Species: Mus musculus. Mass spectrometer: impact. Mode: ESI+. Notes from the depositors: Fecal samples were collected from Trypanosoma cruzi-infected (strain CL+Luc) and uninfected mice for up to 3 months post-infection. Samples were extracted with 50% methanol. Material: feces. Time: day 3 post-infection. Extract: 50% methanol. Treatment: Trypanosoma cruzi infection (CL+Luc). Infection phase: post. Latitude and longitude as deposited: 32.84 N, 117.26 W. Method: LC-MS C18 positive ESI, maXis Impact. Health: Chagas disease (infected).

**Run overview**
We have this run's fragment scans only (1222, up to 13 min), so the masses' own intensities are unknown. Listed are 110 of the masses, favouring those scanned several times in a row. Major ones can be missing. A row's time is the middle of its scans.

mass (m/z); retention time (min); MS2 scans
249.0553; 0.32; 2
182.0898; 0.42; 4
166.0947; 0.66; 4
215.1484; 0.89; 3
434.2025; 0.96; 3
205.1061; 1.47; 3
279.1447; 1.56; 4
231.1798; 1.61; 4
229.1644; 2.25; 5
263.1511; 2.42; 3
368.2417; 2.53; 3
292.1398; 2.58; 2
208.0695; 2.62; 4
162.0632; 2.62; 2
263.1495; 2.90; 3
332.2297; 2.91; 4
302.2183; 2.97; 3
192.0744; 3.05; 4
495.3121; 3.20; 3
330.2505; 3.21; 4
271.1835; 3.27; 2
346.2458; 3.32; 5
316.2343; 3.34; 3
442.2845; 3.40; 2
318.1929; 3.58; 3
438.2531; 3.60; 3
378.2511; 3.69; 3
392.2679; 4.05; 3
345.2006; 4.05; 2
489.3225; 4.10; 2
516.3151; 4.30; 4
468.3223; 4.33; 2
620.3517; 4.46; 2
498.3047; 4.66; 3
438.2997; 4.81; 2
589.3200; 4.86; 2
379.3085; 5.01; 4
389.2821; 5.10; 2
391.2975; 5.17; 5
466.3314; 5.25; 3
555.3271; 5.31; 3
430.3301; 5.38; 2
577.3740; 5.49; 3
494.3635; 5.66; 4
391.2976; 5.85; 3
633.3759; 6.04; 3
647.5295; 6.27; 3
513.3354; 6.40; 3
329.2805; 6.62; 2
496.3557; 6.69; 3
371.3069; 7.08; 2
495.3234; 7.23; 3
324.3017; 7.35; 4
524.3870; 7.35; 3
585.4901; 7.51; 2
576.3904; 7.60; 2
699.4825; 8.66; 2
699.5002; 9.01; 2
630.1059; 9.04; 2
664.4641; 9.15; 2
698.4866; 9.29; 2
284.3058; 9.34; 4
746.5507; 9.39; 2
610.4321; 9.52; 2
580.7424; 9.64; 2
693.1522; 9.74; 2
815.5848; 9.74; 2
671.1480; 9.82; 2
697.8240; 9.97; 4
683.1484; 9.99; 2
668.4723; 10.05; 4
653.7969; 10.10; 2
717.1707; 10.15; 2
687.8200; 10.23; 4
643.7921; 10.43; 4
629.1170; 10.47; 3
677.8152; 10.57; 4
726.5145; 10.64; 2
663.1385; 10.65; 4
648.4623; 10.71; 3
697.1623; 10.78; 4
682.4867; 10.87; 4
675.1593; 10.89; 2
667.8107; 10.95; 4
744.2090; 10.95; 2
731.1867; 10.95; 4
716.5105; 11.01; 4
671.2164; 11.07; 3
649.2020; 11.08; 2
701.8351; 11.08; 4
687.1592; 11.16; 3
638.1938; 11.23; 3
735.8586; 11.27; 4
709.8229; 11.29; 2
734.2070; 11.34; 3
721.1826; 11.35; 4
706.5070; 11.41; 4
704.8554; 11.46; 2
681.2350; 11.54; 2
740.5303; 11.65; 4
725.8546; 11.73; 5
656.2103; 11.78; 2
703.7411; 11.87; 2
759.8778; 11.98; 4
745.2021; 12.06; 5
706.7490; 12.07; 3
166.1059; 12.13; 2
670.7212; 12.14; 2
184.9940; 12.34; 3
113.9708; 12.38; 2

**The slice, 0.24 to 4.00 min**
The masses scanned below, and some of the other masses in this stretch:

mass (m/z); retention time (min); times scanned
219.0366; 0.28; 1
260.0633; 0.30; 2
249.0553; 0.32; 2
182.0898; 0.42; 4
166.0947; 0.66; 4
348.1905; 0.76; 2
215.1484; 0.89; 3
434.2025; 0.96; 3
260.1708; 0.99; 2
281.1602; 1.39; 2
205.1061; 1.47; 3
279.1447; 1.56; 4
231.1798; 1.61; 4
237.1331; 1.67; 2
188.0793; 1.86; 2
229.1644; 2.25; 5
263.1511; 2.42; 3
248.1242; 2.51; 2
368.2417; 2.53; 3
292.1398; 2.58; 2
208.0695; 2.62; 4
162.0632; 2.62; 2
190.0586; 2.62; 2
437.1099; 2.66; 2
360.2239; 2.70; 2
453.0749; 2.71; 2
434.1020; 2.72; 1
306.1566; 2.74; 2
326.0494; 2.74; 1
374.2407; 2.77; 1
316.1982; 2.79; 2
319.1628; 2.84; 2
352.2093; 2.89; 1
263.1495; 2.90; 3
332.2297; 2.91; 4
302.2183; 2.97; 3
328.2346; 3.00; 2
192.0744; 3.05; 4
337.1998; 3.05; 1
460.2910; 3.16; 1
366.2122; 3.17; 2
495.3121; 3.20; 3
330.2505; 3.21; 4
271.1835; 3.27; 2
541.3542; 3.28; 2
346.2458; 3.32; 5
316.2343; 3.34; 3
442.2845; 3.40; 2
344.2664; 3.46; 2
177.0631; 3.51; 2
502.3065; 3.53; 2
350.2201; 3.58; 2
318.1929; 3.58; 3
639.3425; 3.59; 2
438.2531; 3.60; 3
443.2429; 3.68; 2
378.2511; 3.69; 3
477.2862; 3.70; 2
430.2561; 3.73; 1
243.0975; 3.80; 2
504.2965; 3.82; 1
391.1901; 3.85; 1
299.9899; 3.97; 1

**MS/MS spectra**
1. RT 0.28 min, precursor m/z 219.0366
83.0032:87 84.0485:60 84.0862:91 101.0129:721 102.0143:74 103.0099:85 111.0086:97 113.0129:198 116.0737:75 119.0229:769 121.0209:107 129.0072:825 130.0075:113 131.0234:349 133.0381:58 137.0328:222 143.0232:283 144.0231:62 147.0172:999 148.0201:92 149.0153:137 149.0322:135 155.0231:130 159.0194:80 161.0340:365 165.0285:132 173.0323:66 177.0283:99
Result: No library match. Ranked ion formulas (unconfirmed): C5H7N4O6+ 0.50.

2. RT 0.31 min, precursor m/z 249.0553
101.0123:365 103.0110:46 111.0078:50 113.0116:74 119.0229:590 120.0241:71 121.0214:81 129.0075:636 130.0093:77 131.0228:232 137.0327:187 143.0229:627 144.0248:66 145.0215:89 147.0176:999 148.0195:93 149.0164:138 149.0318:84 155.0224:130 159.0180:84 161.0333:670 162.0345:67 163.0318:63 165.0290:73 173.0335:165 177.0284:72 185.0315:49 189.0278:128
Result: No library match. Ranked ion formulas (unconfirmed): C8H13N2O5S+ 0.29.

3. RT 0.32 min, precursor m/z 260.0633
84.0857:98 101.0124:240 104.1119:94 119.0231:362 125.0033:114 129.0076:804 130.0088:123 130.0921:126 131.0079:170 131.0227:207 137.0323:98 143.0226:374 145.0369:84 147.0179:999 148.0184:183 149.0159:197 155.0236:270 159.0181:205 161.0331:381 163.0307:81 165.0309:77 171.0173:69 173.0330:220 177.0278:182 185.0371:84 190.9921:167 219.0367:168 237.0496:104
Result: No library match. Formula: undetermined.

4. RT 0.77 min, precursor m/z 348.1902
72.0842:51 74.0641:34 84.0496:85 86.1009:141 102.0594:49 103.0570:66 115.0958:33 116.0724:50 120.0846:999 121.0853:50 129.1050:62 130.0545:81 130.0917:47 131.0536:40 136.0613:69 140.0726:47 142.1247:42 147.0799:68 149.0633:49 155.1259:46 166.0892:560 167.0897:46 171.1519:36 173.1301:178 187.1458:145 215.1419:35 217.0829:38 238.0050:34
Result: Ion formula probably C18H26N3O4+. Another ion of the same compound would help confirm this. Much of the strong signal is not assigned to this ion.

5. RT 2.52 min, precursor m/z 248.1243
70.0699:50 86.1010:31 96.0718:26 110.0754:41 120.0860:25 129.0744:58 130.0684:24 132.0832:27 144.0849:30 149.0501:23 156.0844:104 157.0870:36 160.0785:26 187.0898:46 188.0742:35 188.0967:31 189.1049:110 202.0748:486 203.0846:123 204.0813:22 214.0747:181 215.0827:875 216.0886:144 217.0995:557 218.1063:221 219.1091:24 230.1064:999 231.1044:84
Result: Likely metal adduct ion. (p = 0.51)

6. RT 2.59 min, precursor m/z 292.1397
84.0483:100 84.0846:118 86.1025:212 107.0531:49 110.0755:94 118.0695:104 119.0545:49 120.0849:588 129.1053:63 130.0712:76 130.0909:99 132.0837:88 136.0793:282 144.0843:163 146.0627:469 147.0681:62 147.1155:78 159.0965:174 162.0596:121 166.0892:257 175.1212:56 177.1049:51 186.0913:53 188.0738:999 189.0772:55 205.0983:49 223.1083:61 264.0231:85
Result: Ion formula probably C12H22NO7+. The call may need more than this one scan. Much of the strong signal is not assigned to this ion.

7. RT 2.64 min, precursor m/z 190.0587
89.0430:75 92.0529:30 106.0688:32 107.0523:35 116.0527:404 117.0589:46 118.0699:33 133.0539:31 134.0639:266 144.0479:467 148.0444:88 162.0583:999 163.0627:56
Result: Probably not a sample metabolite as such: aluminium adduct ion, AlC10H11O2+. (p = 0.58)

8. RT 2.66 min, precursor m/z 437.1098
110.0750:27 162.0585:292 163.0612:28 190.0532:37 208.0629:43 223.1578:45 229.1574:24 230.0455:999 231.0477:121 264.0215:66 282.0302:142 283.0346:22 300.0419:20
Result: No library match. Formula: undetermined.

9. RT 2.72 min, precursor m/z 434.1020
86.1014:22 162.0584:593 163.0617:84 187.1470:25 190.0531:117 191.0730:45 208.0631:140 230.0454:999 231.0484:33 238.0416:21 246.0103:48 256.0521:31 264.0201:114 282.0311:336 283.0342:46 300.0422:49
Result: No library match. Ranked ion formulas (unconfirmed): C19H20N3O7S+ 0.14.

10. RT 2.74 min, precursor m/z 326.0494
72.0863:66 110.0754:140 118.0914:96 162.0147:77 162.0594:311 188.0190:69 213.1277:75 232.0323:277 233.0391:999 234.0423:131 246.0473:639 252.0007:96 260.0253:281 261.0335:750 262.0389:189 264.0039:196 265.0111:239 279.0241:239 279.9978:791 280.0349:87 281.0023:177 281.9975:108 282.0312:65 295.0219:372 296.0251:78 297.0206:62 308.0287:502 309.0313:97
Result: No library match. Formula: undetermined.

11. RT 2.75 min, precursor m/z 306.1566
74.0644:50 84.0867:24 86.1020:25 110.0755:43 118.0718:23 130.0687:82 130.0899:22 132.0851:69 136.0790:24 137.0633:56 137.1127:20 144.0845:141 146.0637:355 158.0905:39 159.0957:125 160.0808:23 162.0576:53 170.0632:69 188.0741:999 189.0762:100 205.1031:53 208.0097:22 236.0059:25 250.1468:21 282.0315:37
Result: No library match. Ranked ion formulas (unconfirmed): C14H28NO2S2+ 0.34.

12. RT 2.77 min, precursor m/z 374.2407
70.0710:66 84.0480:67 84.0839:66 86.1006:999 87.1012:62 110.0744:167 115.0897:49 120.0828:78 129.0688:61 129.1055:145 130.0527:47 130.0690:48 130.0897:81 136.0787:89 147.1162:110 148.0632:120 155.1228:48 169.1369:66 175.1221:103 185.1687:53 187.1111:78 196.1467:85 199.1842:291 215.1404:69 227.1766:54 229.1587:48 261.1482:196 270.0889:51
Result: Ion formula probably C16H32N5O5+. Another ion of the same compound would help confirm this. Much of the strong signal is not assigned to this ion.

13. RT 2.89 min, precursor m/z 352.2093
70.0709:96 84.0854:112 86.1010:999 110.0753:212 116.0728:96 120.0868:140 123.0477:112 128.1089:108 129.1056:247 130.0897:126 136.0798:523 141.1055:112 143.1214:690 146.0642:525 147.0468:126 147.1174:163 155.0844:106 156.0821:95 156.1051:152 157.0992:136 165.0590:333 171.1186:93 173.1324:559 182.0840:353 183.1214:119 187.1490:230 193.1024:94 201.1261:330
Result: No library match. Formula: undetermined.

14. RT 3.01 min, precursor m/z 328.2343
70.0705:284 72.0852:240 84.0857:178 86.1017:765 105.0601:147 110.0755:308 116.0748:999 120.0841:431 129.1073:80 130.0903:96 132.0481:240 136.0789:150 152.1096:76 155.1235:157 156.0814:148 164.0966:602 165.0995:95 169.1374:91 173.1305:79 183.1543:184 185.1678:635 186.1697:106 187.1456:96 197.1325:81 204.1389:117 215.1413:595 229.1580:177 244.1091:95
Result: Ion formula probably C14H34NO7+. The call may need more than this one scan. Much of the strong signal is not assigned to this ion.

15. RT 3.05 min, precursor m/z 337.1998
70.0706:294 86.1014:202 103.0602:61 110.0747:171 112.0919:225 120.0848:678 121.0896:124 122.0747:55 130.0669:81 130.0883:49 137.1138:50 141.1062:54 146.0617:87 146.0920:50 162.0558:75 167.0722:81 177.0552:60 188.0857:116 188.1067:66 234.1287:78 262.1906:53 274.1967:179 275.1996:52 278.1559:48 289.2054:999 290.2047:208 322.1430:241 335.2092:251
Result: Probably not a sample metabolite as such: calcium adduct ion, CaC14H35NO3S+. (p = 0.59)

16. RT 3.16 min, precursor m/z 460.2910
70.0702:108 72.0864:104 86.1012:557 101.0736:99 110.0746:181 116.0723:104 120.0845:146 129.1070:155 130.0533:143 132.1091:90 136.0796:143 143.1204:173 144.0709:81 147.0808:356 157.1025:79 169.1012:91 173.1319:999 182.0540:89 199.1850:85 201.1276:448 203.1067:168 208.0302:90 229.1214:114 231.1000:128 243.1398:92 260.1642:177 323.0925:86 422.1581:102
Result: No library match. Formula: undetermined.

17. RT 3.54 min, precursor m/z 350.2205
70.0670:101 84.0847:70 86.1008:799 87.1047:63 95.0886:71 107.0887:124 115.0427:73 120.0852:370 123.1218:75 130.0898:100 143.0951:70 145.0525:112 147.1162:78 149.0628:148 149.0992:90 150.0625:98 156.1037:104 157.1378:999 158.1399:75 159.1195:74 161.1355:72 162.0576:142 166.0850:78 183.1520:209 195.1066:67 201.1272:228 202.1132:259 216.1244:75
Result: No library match. Formula: undetermined.

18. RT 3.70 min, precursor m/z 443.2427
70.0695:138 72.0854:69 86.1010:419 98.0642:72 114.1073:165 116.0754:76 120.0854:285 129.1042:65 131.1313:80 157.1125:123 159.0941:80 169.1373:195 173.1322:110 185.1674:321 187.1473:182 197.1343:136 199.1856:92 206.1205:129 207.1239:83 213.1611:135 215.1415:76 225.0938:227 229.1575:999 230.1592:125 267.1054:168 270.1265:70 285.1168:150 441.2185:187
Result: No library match. Formula: undetermined.

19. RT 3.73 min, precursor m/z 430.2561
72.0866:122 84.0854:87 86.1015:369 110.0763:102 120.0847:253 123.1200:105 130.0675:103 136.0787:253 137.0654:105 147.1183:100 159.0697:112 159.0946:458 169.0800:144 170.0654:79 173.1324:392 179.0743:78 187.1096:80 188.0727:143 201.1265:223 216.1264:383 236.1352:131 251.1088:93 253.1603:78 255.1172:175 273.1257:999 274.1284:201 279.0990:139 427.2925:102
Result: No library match. Formula: undetermined.

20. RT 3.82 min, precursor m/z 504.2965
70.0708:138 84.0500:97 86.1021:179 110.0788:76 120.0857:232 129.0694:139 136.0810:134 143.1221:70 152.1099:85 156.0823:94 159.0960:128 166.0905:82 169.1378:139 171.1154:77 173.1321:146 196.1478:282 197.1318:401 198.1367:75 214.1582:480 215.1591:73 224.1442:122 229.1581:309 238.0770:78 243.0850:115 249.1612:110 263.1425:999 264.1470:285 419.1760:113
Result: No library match. Formula: undetermined.

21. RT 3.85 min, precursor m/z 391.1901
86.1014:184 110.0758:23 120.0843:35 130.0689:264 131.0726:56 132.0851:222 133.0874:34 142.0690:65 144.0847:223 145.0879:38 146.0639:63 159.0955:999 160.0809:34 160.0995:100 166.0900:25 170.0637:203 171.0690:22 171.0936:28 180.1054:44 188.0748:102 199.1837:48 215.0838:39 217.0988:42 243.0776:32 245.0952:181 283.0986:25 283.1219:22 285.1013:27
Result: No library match. Ranked ion formulas (unconfirmed): C17H31N2O6S+ 0.10.

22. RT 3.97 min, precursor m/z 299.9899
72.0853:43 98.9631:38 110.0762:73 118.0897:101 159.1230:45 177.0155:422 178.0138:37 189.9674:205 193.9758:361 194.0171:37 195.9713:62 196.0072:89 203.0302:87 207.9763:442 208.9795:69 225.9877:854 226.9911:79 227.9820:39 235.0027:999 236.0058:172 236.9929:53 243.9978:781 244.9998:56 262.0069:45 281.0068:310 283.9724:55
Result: Likely metal adduct ion. (p = 0.70)

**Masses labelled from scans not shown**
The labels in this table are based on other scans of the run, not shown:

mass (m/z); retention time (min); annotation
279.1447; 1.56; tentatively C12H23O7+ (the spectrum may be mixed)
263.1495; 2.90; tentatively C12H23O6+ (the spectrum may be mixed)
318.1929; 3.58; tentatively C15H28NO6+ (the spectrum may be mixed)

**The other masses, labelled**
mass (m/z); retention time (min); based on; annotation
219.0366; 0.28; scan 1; no label
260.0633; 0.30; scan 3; no label
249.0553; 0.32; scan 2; no label
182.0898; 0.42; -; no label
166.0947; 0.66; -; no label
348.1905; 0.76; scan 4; tentatively C18H26N3O4+ (the spectrum may be mixed)
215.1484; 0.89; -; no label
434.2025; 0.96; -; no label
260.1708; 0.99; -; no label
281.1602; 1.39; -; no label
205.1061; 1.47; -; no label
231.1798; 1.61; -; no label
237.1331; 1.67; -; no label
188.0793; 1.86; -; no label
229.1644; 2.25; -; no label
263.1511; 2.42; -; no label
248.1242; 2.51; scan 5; probably a metal adduct ion
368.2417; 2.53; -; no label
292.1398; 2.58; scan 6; tentatively C12H22NO7+ (the spectrum may be mixed)
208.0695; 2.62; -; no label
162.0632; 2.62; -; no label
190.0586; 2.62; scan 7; probably an aluminium adduct ion
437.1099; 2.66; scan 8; no label
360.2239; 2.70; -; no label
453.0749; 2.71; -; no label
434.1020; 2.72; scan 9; no label
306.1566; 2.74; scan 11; no label
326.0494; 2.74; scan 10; no label
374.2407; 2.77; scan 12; tentatively C16H32N5O5+ (the spectrum may be mixed)
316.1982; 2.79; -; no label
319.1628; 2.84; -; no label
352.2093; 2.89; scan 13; no label
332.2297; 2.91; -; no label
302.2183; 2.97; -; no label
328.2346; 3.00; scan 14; tentatively C14H34NO7+ (the spectrum may be mixed)
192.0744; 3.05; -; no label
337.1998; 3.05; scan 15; probably a calcium adduct ion
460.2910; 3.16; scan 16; no label
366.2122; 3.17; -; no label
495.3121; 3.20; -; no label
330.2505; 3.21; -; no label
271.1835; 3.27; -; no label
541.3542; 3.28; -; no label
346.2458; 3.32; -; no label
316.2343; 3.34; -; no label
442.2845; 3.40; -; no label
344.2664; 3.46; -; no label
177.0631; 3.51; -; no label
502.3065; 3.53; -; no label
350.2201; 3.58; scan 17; no label
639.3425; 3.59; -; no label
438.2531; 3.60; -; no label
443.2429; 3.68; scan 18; no label
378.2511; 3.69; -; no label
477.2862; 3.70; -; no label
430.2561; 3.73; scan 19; no label
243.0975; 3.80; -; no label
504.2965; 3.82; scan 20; no label
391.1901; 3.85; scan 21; no label
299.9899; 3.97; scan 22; probably a metal adduct ion